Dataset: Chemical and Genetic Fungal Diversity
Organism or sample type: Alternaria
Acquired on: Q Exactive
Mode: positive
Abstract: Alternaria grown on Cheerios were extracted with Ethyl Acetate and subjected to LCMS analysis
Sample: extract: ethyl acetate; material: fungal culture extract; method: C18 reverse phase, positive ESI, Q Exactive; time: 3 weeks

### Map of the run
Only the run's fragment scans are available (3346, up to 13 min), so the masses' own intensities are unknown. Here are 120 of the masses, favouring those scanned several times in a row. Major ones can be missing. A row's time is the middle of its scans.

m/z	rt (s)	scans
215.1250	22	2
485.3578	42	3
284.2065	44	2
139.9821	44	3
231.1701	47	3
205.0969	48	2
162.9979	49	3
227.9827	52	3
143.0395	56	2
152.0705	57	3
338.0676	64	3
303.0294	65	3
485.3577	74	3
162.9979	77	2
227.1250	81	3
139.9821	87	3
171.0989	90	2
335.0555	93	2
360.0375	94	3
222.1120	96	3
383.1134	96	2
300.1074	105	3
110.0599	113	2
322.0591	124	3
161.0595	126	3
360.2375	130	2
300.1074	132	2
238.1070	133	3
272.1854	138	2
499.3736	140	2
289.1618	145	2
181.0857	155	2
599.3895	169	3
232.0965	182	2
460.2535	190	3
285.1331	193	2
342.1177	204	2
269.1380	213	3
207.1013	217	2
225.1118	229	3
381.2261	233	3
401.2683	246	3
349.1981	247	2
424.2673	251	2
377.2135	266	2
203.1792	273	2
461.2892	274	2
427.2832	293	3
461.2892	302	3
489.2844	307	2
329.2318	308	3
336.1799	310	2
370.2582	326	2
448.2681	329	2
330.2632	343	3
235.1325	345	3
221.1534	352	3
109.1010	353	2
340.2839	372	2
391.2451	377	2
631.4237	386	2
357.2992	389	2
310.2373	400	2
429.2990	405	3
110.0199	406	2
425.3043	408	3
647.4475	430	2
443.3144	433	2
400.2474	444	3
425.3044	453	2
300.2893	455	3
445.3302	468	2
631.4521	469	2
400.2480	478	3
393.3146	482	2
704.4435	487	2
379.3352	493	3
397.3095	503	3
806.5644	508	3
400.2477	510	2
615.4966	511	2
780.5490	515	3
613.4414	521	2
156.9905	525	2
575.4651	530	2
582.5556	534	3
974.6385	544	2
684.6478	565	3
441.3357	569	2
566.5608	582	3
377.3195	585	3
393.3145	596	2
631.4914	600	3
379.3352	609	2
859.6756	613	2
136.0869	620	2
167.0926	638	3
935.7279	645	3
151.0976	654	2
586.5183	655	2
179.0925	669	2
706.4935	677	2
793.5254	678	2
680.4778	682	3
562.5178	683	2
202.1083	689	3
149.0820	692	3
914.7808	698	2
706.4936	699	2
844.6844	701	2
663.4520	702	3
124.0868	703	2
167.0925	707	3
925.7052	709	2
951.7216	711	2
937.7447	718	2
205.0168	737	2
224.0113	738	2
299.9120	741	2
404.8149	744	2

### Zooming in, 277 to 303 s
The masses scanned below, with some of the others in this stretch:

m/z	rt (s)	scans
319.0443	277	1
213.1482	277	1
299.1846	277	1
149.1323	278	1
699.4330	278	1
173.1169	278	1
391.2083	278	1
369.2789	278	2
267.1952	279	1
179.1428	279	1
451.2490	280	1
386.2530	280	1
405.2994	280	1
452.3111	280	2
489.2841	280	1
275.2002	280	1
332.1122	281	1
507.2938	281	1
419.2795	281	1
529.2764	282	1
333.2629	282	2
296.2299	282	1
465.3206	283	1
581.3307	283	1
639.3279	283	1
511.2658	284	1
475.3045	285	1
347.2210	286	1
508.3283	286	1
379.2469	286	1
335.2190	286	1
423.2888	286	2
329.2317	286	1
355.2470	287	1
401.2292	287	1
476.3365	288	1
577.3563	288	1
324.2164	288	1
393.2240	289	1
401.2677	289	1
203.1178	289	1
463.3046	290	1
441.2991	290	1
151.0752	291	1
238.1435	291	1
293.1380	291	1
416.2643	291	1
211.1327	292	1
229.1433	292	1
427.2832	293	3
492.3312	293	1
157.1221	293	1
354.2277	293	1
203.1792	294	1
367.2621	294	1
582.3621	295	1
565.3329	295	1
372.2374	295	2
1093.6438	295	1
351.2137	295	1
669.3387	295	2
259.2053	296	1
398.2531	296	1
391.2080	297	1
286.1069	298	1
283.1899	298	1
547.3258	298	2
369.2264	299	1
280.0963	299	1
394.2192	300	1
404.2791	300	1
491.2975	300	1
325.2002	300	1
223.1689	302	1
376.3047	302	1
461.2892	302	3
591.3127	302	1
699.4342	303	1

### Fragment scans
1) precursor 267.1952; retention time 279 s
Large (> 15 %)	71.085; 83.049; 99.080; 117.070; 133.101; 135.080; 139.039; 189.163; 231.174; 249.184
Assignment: C16H27O3+; most likely C16H26O3 as [M+H]+. No structure assigned.
Annotated peaks:
249.184 C16H25O2+ (loss of H2O)
231.174 C16H23O+ (loss of 2 H2O)
189.163 C14H21+ (loss of C2H6O3)
139.039 C7H7O3+
135.080 C9H11O+
133.101 C10H13+
117.070 C9H9+
99.080 C6H11O+
83.049 C5H7O+
71.085 C5H11+

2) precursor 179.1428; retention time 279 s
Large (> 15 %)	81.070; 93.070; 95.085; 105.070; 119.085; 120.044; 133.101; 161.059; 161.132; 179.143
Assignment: Composition C12H19O+; not identified further.
Annotated peaks:
179.143 C12H19O+ (precursor)
161.132 C12H17+ (loss of H2O)
133.101 C10H13+ (loss of C2H6O)
119.085 C9H11+ (loss of C3H8O)
105.070 C8H9+ (loss of C4H10O)
95.085 C7H11+ (loss of C5H8O)
93.070 C7H9+ (loss of C5H10O)
81.070 C6H9+ (loss of C6H10O)

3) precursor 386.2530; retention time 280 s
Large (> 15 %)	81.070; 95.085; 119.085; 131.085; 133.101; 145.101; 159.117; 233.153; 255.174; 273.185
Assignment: C20H36NO6+; most likely C20H32O6 as [M+NH4]+. No structure assigned.
Annotated peaks:
273.185 C18H25O2+
255.174 C18H23O+
159.117 C12H15+
145.101 C11H13+
133.101 C10H13+
131.085 C10H11+
119.085 C9H11+
95.085 C7H11+
81.070 C6H9+

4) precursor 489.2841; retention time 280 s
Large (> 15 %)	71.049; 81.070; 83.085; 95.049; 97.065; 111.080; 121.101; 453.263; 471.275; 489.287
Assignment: Composition C28H41O7+; not identified further.
Annotated peaks:
489.287 C28H41O7+ (precursor)
471.275 C28H39O6+ (loss of H2O)
453.263 C28H37O5+ (loss of 2 H2O)
111.080 C7H11O+
97.065 C6H9O+
95.049 C6H7O+
83.085 C6H11+
81.070 C6H9+
71.049 C4H7O+

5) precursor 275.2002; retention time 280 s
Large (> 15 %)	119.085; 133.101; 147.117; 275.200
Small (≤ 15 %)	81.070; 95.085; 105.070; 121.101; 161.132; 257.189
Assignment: Composition C18H27O2+; not identified further. Possibly formed in the source.
Annotated peaks:
275.200 C18H27O2+ (precursor)
257.189 C18H25O+ (loss of H2O)
161.132 C12H17+
147.117 C11H15+
133.101 C10H13+
119.085 C9H11+
105.070 C8H9+
95.085 C7H11+
81.070 C6H9+

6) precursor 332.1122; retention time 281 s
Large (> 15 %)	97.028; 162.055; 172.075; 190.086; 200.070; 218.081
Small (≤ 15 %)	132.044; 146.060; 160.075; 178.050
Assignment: C17H18NO6+; most likely C17H17NO6 as [M+H]+. No structure assigned.
Annotated peaks:
218.081 C12H12NO3+
200.070 C12H10NO2+
190.086 C11H12NO2+
178.050 C9H8NO3+
172.075 C11H10NO+
162.055 C9H8NO2+
160.075 C10H10NO+
146.060 C9H8NO+
132.044 C8H6NO+
97.028 C5H5O2+

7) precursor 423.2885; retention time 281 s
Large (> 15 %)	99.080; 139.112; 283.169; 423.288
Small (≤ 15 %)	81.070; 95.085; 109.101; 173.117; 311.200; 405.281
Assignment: Tentative composition C28H39O3+.
Annotated peaks:
423.288 C28H39O3+ (precursor)
311.200 C21H27O2+
283.169 C19H23O2+
173.117 C9H17O3+
139.112 C9H15O+
109.101 C8H13+
99.080 C6H11O+
95.085 C7H11+
81.070 C6H9+

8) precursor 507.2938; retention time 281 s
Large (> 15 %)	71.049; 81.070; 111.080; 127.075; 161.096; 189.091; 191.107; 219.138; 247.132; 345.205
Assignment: Composition C28H43O8+; not identified further.
Annotated peaks:
345.205 C21H29O4+
247.132 C15H19O3+
219.138 C14H19O2+
191.107 C12H15O2+
189.091 C12H13O2+
161.096 C11H13O+
127.075 C7H11O2+
111.080 C7H11O+
81.070 C6H9+
71.049 C4H7O+

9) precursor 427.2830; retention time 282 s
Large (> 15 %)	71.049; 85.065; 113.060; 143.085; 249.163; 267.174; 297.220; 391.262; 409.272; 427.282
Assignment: Composition C27H39O4+; not identified further.
Annotated peaks:
427.282 C27H39O4+ (precursor)
409.272 C27H37O3+ (loss of H2O)
391.262 C27H35O2+ (loss of 2 H2O)
297.220 C21H29O+
267.174 C19H23O+
249.163 C19H21+
143.085 C11H11+
113.060 C6H9O2+
85.065 C5H9O+
71.049 C4H7O+

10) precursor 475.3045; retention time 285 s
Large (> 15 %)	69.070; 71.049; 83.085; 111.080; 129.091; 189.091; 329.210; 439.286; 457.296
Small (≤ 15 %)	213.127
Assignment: Composition C28H43O6+; not identified further.
Annotated peaks:
329.210 C21H29O3+
213.127 C15H17O+
189.091 C12H13O2+
129.091 C7H13O2+
111.080 C7H11O+
83.085 C6H11+
71.049 C4H7O+
69.070 C5H9+

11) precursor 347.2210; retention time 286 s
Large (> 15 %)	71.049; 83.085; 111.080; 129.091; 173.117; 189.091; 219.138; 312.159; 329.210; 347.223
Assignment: Composition C21H31O4+; not identified further.
Annotated peaks:
347.223 C21H31O4+ (precursor)
329.210 C21H29O3+ (loss of H2O)
219.138 C14H19O2+
189.091 C12H13O2+
173.117 C9H17O3+
129.091 C7H13O2+
111.080 C7H11O+
83.085 C6H11+
71.049 C4H7O+

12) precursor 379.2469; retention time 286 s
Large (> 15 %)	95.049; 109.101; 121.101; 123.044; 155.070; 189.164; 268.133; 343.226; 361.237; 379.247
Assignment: C22H35O5+; most likely C22H34O5 as [M+H]+. No structure assigned.
Annotated peaks:
379.247 C22H35O5+ (precursor)
361.237 C22H33O4+ (loss of H2O)
343.226 C22H31O3+ (loss of 2 H2O)
189.164 C14H21+
155.070 C8H11O3+
123.044 C7H7O2+
109.101 C8H13+
95.049 C6H7O+

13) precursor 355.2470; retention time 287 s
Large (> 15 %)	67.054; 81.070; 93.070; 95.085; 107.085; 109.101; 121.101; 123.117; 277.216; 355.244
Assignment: Small ions: 123.117 C9H15+, 109.101 C8H13+, 107.085 C8H11+, 95.085 C7H11+, 93.070 C7H9+, 81.070 C6H9+, 67.054 C5H7+.

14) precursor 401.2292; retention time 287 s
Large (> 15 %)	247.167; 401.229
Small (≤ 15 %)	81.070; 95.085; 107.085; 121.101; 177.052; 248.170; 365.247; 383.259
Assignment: Elutes with scan 12, and the two masses fit one molecule, C22H34O5, as [M+H]+ there and [M+Na]+ here. That would make the ion C22H34NaO5+.
Annotated peaks:
401.229 C22H34NaO5+ (precursor)
247.167 C14H24NaO2+
177.052 C8H10NaO3+
95.085 C7H11+

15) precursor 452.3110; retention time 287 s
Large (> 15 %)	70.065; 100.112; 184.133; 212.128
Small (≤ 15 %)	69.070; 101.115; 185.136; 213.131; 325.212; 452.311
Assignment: C24H42N3O5+; most likely C24H41N3O5 as [M+H]+. No structure assigned. Class: Peptidomimetics.
Annotated peaks:
452.311 C24H42N3O5+ (precursor)
212.128 C11H18NO3+
184.133 C10H18NO2+
100.112 C6H14N+
70.065 C4H8N+

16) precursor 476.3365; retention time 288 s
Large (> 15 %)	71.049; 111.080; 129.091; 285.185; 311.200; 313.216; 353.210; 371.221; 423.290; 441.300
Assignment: C28H46NO5+; most likely C28H42O5 as [M+NH4]+. No structure assigned.
Annotated peaks:
441.300 C28H41O4+ (loss of H2O + NH3)
423.290 C28H39O3+ (loss of 2 H2O + NH3)
313.216 C21H29O2+
285.185 C19H25O2+
129.091 C7H13O2+
111.080 C7H11O+
71.049 C4H7O+

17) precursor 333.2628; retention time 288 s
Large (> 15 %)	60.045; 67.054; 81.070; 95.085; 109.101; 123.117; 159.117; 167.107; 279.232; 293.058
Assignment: C18H37O5+; most likely C18H36O5 as [M+H]+. No structure assigned.
Candidates for C18H36O5 [M+H]+, with the chance of each:
CCCCCC(O)C(O)CC(O)CCCCCCCCC(=O)O (in silico) (0.05)
9,10,13-trihydroxystearic acid, CCCCCC(O)CCC(O)C(O)CCCCCCCC(=O)O (0.04)
9,12,13-trihydroxyoctadecanoic acid, CCCCCC(O)C(O)CCC(O)CCCCCCCC(=O)O (in silico) (0.03)
something else (0.88)
Annotated peaks:
279.232 C18H31O2+ (loss of 3 H2O)
167.107 C10H15O2+
159.117 C12H15+
123.117 C9H15+
109.101 C8H13+
95.085 C7H11+
81.070 C6H9+
67.054 C5H7+

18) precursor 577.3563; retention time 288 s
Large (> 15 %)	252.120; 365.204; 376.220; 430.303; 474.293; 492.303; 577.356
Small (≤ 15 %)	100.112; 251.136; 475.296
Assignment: C28H50N4NaO7+; most likely C28H50N4O7 as [M+Na]+. No structure assigned.
Annotated peaks:
577.356 C28H50N4NaO7+ (precursor)
492.303 C24H43N3NaO6+ (loss of C4H7NO)
474.293 C24H41N3NaO5+
430.303 C23H41N3NaO3+
376.220 C18H31N3NaO4+
252.120 C11H19NNaO4+
251.136 C11H20N2NaO3+
100.112 C6H14N+

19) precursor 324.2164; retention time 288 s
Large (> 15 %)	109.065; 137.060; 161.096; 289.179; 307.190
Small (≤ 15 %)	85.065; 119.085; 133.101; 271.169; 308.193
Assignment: Composition C18H30NO4+; not identified further.
Annotated peaks:
307.190 C18H27O4+ (loss of NH3)
289.179 C18H25O3+ (loss of H2O + NH3)
271.169 C18H23O2+ (loss of 2 H2O + NH3)
161.096 C11H13O+
137.060 C8H9O2+
133.101 C10H13+
119.085 C9H11+
109.065 C7H9O+
85.065 C5H9O+

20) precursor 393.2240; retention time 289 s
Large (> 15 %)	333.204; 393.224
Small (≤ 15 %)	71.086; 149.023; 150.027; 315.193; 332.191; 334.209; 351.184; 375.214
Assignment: C20H34NaO6+; most likely C20H34O6 as [M+Na]+. No structure assigned.
Annotated peaks:
393.224 C20H34NaO6+ (precursor)
375.214 C20H32NaO5+ (loss of H2O)
333.204 C18H30NaO4+ (loss of C2H4O2)
315.193 C18H28NaO3+ (loss of C2H6O3)
149.023 C8H5O3+
71.086 C5H11+

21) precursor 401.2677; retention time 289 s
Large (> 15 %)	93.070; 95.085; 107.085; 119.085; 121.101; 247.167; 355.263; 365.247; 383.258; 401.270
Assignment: Composition C25H37O4+; not identified further.
Annotated peaks:
401.270 C25H37O4+ (precursor)
383.258 C25H35O3+ (loss of H2O)
365.247 C25H33O2+ (loss of 2 H2O)
355.263 C24H35O2+ (loss of CH2O2)
119.085 C9H11+
107.085 C8H11+
95.085 C7H11+
93.070 C7H9+

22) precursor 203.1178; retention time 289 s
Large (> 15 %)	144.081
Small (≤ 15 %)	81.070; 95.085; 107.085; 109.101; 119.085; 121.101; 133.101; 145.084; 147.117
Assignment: C12H15N2O+; most likely C12H14N2O as [M+H]+. No structure assigned.
Candidates for C12H14N2O [M+H]+, with the chance of each:
N-Acetyltryptamine, CC(=O)NCCc1c[nH]c2ccccc12 (0.19)
something else (0.81)
Annotated peaks:
147.117 C11H15+ (loss of CN2O)
144.081 C10H10N+ (loss of C2H5NO)
133.101 C10H13+ (loss of C2H2N2O)
119.085 C9H11+ (loss of C3H4N2O)
109.101 C8H13+ (loss of C4H2N2O)
107.085 C8H11+ (loss of C4H4N2O)
95.085 C7H11+
81.070 C6H9+

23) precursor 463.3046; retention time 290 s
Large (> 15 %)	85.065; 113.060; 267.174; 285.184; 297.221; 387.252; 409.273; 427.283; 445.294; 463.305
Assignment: Composition C27H43O6+; not identified further.
Annotated peaks:
463.305 C27H43O6+ (precursor)
445.294 C27H41O5+ (loss of H2O)
427.283 C27H39O4+ (loss of 2 H2O)
409.273 C27H37O3+ (loss of 3 H2O)
387.252 C24H35O4+ (loss of C3H8O2)
297.221 C21H29O+
285.184 C19H25O2+
113.060 C6H9O2+
85.065 C5H9O+

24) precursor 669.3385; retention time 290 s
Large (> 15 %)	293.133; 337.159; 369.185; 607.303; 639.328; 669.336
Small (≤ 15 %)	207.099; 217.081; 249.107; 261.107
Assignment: Tentative composition C24H46N12NaO9+.
Candidates for C24H46N12O9 [M+Na]+, with the chance of each:
COCN(COC)c1nc(NCOCNc2nc(N(COC)COC)nc(N(COC)COC)n2)nc(N(COC)COC)n1 (0.18)
something else (0.82)
Annotated peaks:
669.336 C24H46N12NaO9+ (precursor)
639.328 C23H44N12NaO8+ (loss of CH2O)
607.303 C22H40N12NaO7+ (loss of C2H6O2)
337.159 C12H22N6NaO4+
261.107 C9H14N6NaO2+
249.107 C8H14N6NaO2+

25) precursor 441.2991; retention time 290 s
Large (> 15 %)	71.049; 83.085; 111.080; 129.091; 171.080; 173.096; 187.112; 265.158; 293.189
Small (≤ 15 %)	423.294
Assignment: Composition C28H41O4+; not identified further.
Annotated peaks:
293.189 C21H25O+
265.158 C19H21O+
187.112 C13H15O+
173.096 C12H13O+
171.080 C12H11O+
129.091 C7H13O2+
111.080 C7H11O+
83.085 C6H11+
71.049 C4H7O+

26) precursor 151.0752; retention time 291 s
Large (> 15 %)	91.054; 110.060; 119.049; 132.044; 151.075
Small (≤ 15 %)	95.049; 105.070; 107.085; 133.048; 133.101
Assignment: Composition C9H11O2+; not identified further.
Candidates, with the chance of each:
2-Methoxy-4-vinylphenol, C=Cc1ccc(O)c(OC)c1 as [M+H]+ (0.08)
4-(1-hydroxyethyl)-2-methoxyphenol, COc1cc(C(C)O)ccc1O as [M+H-H2O]+ (0.05)
something else (0.87)
Annotated peaks:
151.075 C9H11O2+ (precursor)
119.049 C8H7O+ (loss of CH4O)
107.085 C8H11+ (loss of CO2)
105.070 C8H9+ (loss of CH2O2)
95.049 C6H7O+ (loss of C3H4O)
91.054 C7H7+ (loss of C2H4O2)

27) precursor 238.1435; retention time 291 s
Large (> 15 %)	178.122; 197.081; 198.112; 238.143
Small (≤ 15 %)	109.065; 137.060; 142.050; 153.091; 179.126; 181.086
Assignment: Tentative composition C13H20NO3+.
Annotated peaks:
238.143 C13H20NO3+ (precursor)
198.112 C10H16NO3+ (loss of C3H4)
181.086 C10H13O3+ (loss of C3H7N)
178.122 C11H16NO+ (loss of C2H4O2)
153.091 C9H13O2+ (loss of C4H7NO)
142.050 C6H8NO3+ (loss of C7H12)
137.060 C8H9O2+
109.065 C7H9O+

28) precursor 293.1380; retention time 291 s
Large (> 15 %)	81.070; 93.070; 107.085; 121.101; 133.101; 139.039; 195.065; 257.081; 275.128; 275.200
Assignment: Composition C16H21O5+; not identified further.
Annotated peaks:
275.128 C16H19O4+ (loss of H2O)
195.065 C10H11O4+ (loss of C6H10O)
139.039 C7H7O3+
133.101 C10H13+
107.085 C8H11+
93.070 C7H9+
81.070 C6H9+

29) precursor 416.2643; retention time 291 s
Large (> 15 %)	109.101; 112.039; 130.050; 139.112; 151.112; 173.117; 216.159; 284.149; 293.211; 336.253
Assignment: C21H38NO7+; most likely C21H37NO7 as [M+H]+. No structure assigned. This scan alone may not settle the call.
Annotated peaks:
336.253 C20H34NO3+ (loss of CH4O4)
293.211 C18H29O3+
284.149 C14H22NO5+
216.159 C11H22NO3+
173.117 C9H17O3+
151.112 C10H15O+
139.112 C9H15O+
130.050 C5H8NO3+
112.039 C5H6NO2+
109.101 C8H13+

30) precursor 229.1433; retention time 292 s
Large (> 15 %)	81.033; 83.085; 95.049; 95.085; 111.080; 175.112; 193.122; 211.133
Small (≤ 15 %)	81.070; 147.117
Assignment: C12H21O4+; most likely C12H20O4 as [M+H]+. No structure assigned.
Candidates for C12H20O4 [M+H]+, with the chance of each:
9,12-Dioxo-dodecanoic acid, O=CCCC(=O)CCCCCCCC(=O)O (0.18)
7-(3-hydroxy-6-oxabicyclo[3.1.0]hexan-2-yl)heptanoic acid, O=C(O)CCCCCCC1C(O)CC2OC21 (0.04)
something else (0.78)
Annotated peaks:
211.133 C12H19O3+ (loss of H2O)
193.122 C12H17O2+ (loss of 2 H2O)
175.112 C12H15O+ (loss of 3 H2O)
147.117 C11H15+
111.080 C7H11O+
95.085 C7H11+
95.049 C6H7O+
83.085 C6H11+
81.070 C6H9+
81.033 C5H5O+

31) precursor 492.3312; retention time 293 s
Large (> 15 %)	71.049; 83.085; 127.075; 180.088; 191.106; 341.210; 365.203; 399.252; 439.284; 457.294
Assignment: Composition C28H46NO6+; not identified further.
Annotated peaks:
457.294 C28H41O5+ (loss of H2O + NH3)
439.284 C28H39O4+ (loss of 2 H2O + NH3)
399.252 C25H35O4+
191.106 C12H15O2+
127.075 C7H11O2+
83.085 C6H11+
71.049 C4H7O+

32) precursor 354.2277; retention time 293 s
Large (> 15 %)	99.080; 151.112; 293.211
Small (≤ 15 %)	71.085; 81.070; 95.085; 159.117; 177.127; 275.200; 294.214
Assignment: Tentative composition C19H32NO5+.
Annotated peaks:
293.211 C18H29O3+ (loss of CH3NO2)
275.200 C18H27O2+ (loss of CH5NO3)
177.127 C12H17O+
159.117 C12H15+
151.112 C10H15O+
99.080 C6H11O+
95.085 C7H11+
81.070 C6H9+
71.085 C5H11+

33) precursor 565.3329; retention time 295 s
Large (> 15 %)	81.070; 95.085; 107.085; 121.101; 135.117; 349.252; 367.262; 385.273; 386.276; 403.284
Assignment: Small ions: 135.117 C10H15+, 107.085 C8H11+, 95.085 C7H11+, 81.070 C6H9+.

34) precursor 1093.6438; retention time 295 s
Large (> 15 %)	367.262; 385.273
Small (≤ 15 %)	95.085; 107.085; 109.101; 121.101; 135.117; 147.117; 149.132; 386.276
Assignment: Small ions: 149.132 C11H17+, 147.117 C11H15+, 135.117 C10H15+, 109.101 C8H13+, 107.085 C8H11+, 95.085 C7H11+.

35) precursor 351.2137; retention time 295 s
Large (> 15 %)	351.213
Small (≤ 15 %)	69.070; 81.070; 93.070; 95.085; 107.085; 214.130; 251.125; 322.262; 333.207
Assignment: Tentative composition C18H32NaO5+.
Annotated peaks:
351.213 C18H32NaO5+ (precursor)
251.125 C12H20NaO4+
107.085 C8H11+
95.085 C7H11+
93.070 C7H9+
81.070 C6H9+
69.070 C5H9+

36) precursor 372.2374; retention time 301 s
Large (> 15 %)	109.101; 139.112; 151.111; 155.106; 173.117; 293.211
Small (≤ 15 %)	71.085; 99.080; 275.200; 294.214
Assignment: Composition C19H34NO6+; not identified further. Another ion of the same compound would help confirm this.
Annotated peaks:
293.211 C18H29O3+ (loss of CH5NO3)
275.200 C18H27O2+
173.117 C9H17O3+
155.106 C9H15O2+
151.111 C10H15O+
139.112 C9H15O+
109.101 C8H13+
99.080 C6H11O+
71.085 C5H11+

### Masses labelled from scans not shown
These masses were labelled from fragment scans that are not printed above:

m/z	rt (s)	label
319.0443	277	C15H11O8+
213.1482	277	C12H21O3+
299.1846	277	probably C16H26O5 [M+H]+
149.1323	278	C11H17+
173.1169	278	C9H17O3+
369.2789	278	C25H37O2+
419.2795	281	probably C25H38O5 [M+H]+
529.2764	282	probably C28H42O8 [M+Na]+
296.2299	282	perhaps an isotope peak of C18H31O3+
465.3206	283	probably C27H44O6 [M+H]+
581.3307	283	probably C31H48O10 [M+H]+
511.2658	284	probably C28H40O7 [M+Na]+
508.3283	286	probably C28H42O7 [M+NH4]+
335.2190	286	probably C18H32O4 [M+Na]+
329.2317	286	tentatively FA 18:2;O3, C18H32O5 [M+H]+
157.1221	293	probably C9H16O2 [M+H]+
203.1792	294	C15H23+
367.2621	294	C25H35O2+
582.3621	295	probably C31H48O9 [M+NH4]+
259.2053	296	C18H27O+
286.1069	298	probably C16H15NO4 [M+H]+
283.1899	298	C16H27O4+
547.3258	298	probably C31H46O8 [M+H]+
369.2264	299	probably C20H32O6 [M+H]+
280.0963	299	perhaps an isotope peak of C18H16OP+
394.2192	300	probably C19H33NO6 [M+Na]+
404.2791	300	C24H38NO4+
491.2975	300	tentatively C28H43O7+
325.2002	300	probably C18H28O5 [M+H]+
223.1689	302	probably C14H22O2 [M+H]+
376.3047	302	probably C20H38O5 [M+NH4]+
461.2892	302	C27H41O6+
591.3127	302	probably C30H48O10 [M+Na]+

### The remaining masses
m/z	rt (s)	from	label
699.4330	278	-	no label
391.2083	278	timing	probably [M+Na]+ of the molecule that gives 386.2530 (C20H32O6)
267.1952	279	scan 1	probably C16H26O3 [M+H]+
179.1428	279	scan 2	C12H19O+
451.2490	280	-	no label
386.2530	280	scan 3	probably C20H32O6 [M+NH4]+
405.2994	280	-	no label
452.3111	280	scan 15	probably C24H41N3O5 [M+H]+
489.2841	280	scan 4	C28H41O7+
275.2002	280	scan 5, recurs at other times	C18H27O2+ (perhaps background, or a peak's tail)
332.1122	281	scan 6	probably C17H17NO6 [M+H]+
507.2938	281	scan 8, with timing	probably [M+H]+ of the molecule that gives 529.2764 (C28H42O8)
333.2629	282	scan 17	probably C18H36O5 [M+H]+
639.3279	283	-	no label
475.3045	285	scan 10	C28H43O6+
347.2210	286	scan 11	C21H31O4+
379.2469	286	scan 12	probably C22H34O5 [M+H]+
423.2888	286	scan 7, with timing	probably [M+H-2H2O]+ of the molecule that gives 476.3365 (C28H42O5)
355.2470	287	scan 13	no label
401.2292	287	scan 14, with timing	probably [M+Na]+ of the molecule that gives 379.2469 (C22H34O5)
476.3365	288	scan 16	probably C28H42O5 [M+NH4]+
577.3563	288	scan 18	probably C28H50N4O7 [M+Na]+
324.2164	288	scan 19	C18H30NO4+
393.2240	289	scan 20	probably C20H34O6 [M+Na]+
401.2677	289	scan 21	C25H37O4+
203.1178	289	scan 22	probably C12H14N2O [M+H]+
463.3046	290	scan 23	C27H43O6+
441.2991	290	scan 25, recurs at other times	C28H41O4+ (perhaps background, or a peak's tail)
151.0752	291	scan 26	C9H11O2+
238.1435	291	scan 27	tentatively C13H20NO3+
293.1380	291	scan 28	C16H21O5+
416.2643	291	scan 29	probably C21H37NO7 [M+H]+
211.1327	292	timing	probably [M+H-H2O]+ of the molecule that gives 229.1433 (C12H20O4)
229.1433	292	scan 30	probably C12H20O4 [M+H]+
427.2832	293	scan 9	C27H39O4+
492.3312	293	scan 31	C28H46NO6+
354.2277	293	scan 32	tentatively C19H32NO5+
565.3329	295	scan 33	no label
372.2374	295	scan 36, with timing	probably [M+H]+ of the molecule that gives 394.2192 (C19H33NO6)
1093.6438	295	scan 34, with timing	probably [2M+H]+ of the molecule that gives 547.3258 (C31H46O8)
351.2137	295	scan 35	tentatively C18H32NaO5+
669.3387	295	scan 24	tentatively C24H46N12NaO9+
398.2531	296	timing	probably [M+H-H2O]+ of the molecule that gives 416.2643 (C21H37NO7)
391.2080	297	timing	probably [M+Na]+ of the molecule that gives 369.2264 (C20H32O6)
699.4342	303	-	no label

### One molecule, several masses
- At 280 s, 2 masses probably come from one molecule, C20H32O6: 386.2530 [M+NH4]+ and 391.2083 [M+Na]+.
- At 282 s, 2 masses probably come from one molecule, C28H42O8: 529.2764 [M+Na]+ and 507.2938 [M+H]+.
- At 286 s, 2 masses probably come from one molecule, C22H34O5: 379.2469 [M+H]+ and 401.2292 [M+Na]+.
- At 288 s, 2 masses probably come from one molecule, C28H42O5: 476.3365 [M+NH4]+ and 423.2888 [M+H-2H2O]+.
- At 291 s, 2 masses probably come from one molecule, C21H37NO7: 416.2643 [M+H]+ and 398.2531 [M+H-H2O]+.
- At 292 s, 2 masses probably come from one molecule, C12H20O4: 229.1433 [M+H]+ and 211.1327 [M+H-H2O]+.
- At 298 s, 2 masses probably come from one molecule, C31H46O8: 547.3258 [M+H]+ and 1093.6438 [2M+H]+.
- At 299 s, 2 masses probably come from one molecule, C20H32O6: 369.2264 [M+H]+ and 391.2080 [M+Na]+.
- At 300 s, 2 masses probably come from one molecule, C19H33NO6: 394.2192 [M+Na]+ and 372.2374 [M+H]+.